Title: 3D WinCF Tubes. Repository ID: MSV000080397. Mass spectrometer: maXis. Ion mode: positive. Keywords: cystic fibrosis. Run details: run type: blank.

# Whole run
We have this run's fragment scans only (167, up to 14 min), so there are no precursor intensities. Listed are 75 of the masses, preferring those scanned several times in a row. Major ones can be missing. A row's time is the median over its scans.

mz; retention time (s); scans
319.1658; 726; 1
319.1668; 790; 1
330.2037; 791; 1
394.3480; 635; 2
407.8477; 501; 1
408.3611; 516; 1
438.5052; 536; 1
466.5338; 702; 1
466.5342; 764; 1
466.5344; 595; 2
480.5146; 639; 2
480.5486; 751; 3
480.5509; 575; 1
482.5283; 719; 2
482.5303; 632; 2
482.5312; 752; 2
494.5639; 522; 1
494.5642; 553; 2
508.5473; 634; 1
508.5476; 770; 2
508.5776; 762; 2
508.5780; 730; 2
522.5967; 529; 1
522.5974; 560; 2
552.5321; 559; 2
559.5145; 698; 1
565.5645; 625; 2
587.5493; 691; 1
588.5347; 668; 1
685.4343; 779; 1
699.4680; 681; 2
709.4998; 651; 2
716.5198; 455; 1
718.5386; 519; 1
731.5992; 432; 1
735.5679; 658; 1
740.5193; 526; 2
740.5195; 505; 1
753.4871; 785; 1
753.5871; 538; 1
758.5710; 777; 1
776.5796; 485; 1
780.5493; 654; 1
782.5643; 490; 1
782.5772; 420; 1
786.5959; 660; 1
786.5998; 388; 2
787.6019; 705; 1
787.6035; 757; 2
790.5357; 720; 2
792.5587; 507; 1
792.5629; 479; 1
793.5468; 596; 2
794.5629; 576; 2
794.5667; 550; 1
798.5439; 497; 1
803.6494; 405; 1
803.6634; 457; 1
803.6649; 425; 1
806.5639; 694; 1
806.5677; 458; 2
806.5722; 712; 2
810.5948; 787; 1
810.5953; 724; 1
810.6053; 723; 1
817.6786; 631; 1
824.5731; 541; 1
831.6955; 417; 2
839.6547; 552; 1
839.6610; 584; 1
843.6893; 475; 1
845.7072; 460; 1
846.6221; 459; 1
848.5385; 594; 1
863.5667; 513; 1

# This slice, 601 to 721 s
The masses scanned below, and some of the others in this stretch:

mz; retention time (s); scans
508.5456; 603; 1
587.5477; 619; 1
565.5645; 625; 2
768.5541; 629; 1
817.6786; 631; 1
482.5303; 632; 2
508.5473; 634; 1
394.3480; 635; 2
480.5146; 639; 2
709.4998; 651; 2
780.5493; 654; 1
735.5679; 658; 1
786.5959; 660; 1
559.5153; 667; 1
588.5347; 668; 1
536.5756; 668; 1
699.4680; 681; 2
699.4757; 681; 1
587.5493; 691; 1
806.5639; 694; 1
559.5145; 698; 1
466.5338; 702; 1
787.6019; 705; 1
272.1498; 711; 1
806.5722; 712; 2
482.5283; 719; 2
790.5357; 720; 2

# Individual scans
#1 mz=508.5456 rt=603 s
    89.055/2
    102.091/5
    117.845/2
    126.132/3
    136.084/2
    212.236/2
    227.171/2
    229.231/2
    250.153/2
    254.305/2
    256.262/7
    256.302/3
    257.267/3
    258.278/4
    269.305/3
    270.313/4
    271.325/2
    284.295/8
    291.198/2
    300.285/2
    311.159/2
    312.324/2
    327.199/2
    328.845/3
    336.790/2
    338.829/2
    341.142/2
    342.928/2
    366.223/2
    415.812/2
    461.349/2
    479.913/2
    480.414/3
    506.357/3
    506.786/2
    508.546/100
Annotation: Tentative composition C34H70NO+.

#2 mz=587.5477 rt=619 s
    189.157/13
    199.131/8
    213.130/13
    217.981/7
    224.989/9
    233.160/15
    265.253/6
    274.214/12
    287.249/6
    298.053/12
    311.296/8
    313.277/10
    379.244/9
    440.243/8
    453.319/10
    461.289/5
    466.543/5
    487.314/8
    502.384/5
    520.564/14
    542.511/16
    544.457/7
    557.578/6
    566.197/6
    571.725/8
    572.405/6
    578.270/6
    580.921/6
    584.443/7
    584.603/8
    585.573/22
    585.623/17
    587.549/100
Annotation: Tentative composition C36H72N2NaO2+. This ion alone may not settle the call.

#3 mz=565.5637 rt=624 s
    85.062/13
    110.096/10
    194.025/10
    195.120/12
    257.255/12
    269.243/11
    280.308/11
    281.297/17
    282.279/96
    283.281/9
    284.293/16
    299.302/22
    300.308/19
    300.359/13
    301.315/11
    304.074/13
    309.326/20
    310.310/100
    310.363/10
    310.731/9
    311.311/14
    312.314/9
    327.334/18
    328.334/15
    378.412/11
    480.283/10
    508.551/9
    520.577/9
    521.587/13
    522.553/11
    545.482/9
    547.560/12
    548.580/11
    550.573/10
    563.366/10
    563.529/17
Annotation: [M+H]+ of C36H72N2O2; a weak lead is N-[2-(hexadecanoylamino)ethyl]octadecanamide, CCCCCCCCCCCCCCCCCC(=O)NCCNC(=O)CCCCCCCCCCCCCCC or something close to it. This scan alone may not settle the call.
Assigned peaks:
- m/z 110.096 C7H12N+
- m/z 282.279 C18H36NO+
- m/z 284.293 C18H38NO+
- m/z 309.326 C20H41N2+
- m/z 310.310 C20H40NO+
- m/z 327.334 C20H43N2O+

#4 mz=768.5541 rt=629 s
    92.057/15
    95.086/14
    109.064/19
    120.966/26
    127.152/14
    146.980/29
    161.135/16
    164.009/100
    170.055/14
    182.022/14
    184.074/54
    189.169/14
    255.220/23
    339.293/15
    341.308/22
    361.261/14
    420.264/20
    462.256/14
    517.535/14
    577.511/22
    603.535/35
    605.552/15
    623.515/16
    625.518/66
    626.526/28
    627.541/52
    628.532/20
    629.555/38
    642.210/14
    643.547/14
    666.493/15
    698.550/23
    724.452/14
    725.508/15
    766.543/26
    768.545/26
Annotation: Tentative composition C43H79NO8P+.
Assigned peaks:
- m/z 95.086 C7H11+
- m/z 109.064 C7H9O+
- m/z 164.009 C4H7NO4P+
- m/z 517.535 C36H69O+
- m/z 603.535 C39H71O4+
- m/z 605.552 C39H73O4+
- m/z 623.515 C38H72O4P+
- m/z 626.526 C37H73NO4P+
- m/z 725.508 C41H74O8P+ (loss of C2H5N)

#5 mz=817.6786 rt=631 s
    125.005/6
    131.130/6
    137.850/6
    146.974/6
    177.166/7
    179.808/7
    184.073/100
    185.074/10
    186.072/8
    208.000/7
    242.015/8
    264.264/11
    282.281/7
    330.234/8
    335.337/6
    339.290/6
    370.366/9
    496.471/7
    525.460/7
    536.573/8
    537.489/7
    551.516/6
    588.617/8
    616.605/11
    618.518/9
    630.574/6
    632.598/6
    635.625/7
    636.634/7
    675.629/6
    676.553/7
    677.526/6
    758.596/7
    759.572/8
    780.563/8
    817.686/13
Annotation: Probably PC O-38:2, C46H90NO7P, as [M+NH4]+.
Assigned peaks:
- m/z 208.000 C5H7NO6P+
- m/z 370.366 C23H48NO2+
- m/z 496.471 C31H62NO3+
- m/z 525.460 C31H61N2O4+
- m/z 536.573 C36H74NO+
- m/z 618.518 C35H73NO5P+
- m/z 632.598 C41H78NO3+
- m/z 677.526 C36H74N2O7P+
- m/z 817.686 precursor

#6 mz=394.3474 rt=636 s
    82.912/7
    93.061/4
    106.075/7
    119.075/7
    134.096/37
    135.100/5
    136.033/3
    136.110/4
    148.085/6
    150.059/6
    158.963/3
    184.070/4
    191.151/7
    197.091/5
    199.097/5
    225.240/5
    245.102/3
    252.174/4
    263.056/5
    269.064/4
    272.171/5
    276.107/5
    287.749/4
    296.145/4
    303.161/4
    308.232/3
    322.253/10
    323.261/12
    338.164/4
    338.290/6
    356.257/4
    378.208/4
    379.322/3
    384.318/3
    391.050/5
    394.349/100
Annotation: [M+H]+ of C28H43N; a weak lead is DODPA, CC(C)(C)CC(C)(C)c1ccc(Nc2ccc(C(C)(C)CC(C)(C)C)cc2)cc1 or something close to it.

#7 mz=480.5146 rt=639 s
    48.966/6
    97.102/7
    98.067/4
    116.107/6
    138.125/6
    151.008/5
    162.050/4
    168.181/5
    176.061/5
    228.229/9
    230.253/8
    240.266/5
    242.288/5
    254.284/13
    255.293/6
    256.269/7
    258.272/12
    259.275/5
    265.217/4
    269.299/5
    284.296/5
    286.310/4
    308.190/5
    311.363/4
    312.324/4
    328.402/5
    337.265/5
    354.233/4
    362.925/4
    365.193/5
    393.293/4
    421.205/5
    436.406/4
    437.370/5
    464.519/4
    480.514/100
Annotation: Tentative composition C32H66NO+. This scan alone may not settle the call.

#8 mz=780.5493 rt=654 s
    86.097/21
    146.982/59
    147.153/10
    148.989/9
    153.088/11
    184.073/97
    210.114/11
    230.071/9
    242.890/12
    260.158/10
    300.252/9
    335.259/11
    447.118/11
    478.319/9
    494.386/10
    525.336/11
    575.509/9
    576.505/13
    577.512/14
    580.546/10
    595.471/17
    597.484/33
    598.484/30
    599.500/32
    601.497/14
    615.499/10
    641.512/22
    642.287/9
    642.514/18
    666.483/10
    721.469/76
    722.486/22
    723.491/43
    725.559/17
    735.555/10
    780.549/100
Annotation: Tentative composition C42H80NNaO8P+. Class: Glycerophospholipids.
Assigned peaks:
- m/z 86.097 C5H12N+
- m/z 146.982 C2H5NaO4P+
- m/z 153.088 C7H14NaO2+
- m/z 300.252 C17H34NO3+
- m/z 580.546 C40H70NO+
- m/z 642.514 C35H74NNaO5P+
- m/z 721.469 C39H71NaO8P+ (loss of C3H9N)
- m/z 723.491 C39H73NaO8P+ (loss of C3H7N)
- m/z 780.549 precursor

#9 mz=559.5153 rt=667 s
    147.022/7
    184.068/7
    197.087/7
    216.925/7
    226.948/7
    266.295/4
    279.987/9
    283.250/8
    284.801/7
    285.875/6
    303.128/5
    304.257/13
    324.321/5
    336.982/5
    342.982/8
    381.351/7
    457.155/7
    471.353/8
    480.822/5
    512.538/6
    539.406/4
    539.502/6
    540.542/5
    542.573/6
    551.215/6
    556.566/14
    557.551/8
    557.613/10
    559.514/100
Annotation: Tentative composition C34H68N2NaO2+. This ion alone may not settle the call.

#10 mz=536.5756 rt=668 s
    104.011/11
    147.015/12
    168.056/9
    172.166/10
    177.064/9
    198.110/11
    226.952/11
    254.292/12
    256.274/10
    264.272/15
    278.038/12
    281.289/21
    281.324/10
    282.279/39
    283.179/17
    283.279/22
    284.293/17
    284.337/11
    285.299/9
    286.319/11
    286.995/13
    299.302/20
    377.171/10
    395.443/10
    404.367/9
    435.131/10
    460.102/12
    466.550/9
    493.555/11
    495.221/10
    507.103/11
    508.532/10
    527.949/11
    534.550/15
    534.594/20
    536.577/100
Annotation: Tentative composition C36H74NO+. This scan alone may not settle the call. Some main peaks are unassigned, so the spectrum may be mixed.

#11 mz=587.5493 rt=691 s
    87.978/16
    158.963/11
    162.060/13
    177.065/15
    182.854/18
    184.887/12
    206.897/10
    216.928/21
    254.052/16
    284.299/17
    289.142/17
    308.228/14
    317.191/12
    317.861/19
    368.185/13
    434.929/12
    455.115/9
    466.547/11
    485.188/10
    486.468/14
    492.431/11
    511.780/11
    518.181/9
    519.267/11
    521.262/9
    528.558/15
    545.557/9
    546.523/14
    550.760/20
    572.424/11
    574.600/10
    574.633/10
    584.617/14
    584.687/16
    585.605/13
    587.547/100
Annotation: Tentative composition C36H72N2NaO2+. This ion alone may not settle the call. Some main peaks are unassigned, so the spectrum may be mixed.

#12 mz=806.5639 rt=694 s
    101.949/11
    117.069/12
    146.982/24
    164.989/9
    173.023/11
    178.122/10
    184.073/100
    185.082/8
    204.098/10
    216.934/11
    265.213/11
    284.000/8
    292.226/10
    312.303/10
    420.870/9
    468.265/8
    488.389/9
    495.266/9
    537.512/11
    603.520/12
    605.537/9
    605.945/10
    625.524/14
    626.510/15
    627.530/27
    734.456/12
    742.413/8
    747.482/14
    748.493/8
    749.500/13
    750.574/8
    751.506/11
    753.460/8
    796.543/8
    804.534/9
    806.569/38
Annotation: Tentative composition C46H81NO8P+.
Assigned peaks:
- m/z 117.069 C9H9+
- m/z 146.982 C4H4O4P+
- m/z 178.122 C11H16NO+
- m/z 265.213 C17H29O2+
- m/z 292.226 C18H30NO2+
- m/z 627.530 C41H71O4+
- m/z 748.493 C42H71NO8P+ (loss of C4H10)
- m/z 750.574 C44H81NO6P+ (loss of C2O2)
- m/z 806.569 precursor

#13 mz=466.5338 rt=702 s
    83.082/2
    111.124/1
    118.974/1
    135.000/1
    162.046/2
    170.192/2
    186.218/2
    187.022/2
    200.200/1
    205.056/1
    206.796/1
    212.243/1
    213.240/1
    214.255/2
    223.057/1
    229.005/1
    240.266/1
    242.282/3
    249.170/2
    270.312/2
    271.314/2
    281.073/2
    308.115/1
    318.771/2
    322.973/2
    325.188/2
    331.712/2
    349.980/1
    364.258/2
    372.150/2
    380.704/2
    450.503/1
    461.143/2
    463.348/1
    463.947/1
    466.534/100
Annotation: Tentative composition C32H68N+.

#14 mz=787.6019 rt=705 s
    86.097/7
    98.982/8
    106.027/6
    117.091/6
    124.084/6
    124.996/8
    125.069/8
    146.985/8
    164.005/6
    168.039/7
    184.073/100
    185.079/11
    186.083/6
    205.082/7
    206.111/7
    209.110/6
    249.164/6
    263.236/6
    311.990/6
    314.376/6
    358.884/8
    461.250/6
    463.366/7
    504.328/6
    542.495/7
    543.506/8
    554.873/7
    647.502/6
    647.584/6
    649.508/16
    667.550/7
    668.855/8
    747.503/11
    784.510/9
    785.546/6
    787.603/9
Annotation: Tentative composition C43H84N2O8P+.
Assigned peaks:
- m/z 86.097 C5H12N+
- m/z 106.027 C6H4NO+
- m/z 117.091 C6H13O2+
- m/z 125.069 C6H9N2O+
- m/z 146.985 C4H4O4P+
- m/z 205.082 C7H13N2O5+
- m/z 249.164 C19H21+
- m/z 263.236 C18H31O+
- m/z 647.502 C36H72O7P+

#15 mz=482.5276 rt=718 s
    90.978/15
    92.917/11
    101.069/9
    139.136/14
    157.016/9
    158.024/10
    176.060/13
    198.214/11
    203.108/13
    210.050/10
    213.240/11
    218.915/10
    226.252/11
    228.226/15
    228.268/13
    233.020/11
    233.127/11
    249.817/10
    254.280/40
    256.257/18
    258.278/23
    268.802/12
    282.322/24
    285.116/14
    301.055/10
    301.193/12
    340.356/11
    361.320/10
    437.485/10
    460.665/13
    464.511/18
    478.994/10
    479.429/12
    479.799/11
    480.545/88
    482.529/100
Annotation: Tentative composition C32H68NO+. This scan alone may not settle the call. Some main peaks are unassigned, so the spectrum may be mixed.

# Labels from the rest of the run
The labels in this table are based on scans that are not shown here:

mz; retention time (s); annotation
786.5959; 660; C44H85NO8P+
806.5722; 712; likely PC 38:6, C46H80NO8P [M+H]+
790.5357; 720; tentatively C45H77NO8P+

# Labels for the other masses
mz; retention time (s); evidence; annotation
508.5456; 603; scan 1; tentatively C34H70NO+
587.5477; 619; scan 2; tentatively C36H72N2NaO2+
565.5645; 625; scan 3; tentatively N-[2-(hexadecanoylamino)ethyl]octadecanamide or an isomer, C36H72N2O2 [M+H]+, usually a lab contaminant
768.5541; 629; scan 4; tentatively C43H79NO8P+
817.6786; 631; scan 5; likely PC O-38:2, C46H90NO7P [M+NH4]+
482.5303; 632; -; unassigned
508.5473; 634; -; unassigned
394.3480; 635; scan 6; tentatively DODPA or an isomer, C28H43N [M+H]+, usually a lab contaminant
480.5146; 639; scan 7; tentatively C32H66NO+
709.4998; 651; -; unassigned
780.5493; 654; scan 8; tentatively C42H80NNaO8P+
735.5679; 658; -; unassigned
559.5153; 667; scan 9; tentatively C34H68N2NaO2+
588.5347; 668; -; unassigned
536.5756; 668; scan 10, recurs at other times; tentatively C36H74NO+ (the spectrum may be mixed) (perhaps background, or a peak's tail)
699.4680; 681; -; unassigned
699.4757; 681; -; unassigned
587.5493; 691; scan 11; tentatively C36H72N2NaO2+ (the spectrum may be mixed)
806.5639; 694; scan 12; tentatively C46H81NO8P+
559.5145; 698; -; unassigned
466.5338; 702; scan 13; tentatively C32H68N+
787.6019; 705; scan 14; tentatively C43H84N2O8P+
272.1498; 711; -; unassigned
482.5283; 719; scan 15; tentatively C32H68NO+ (the spectrum may be mixed)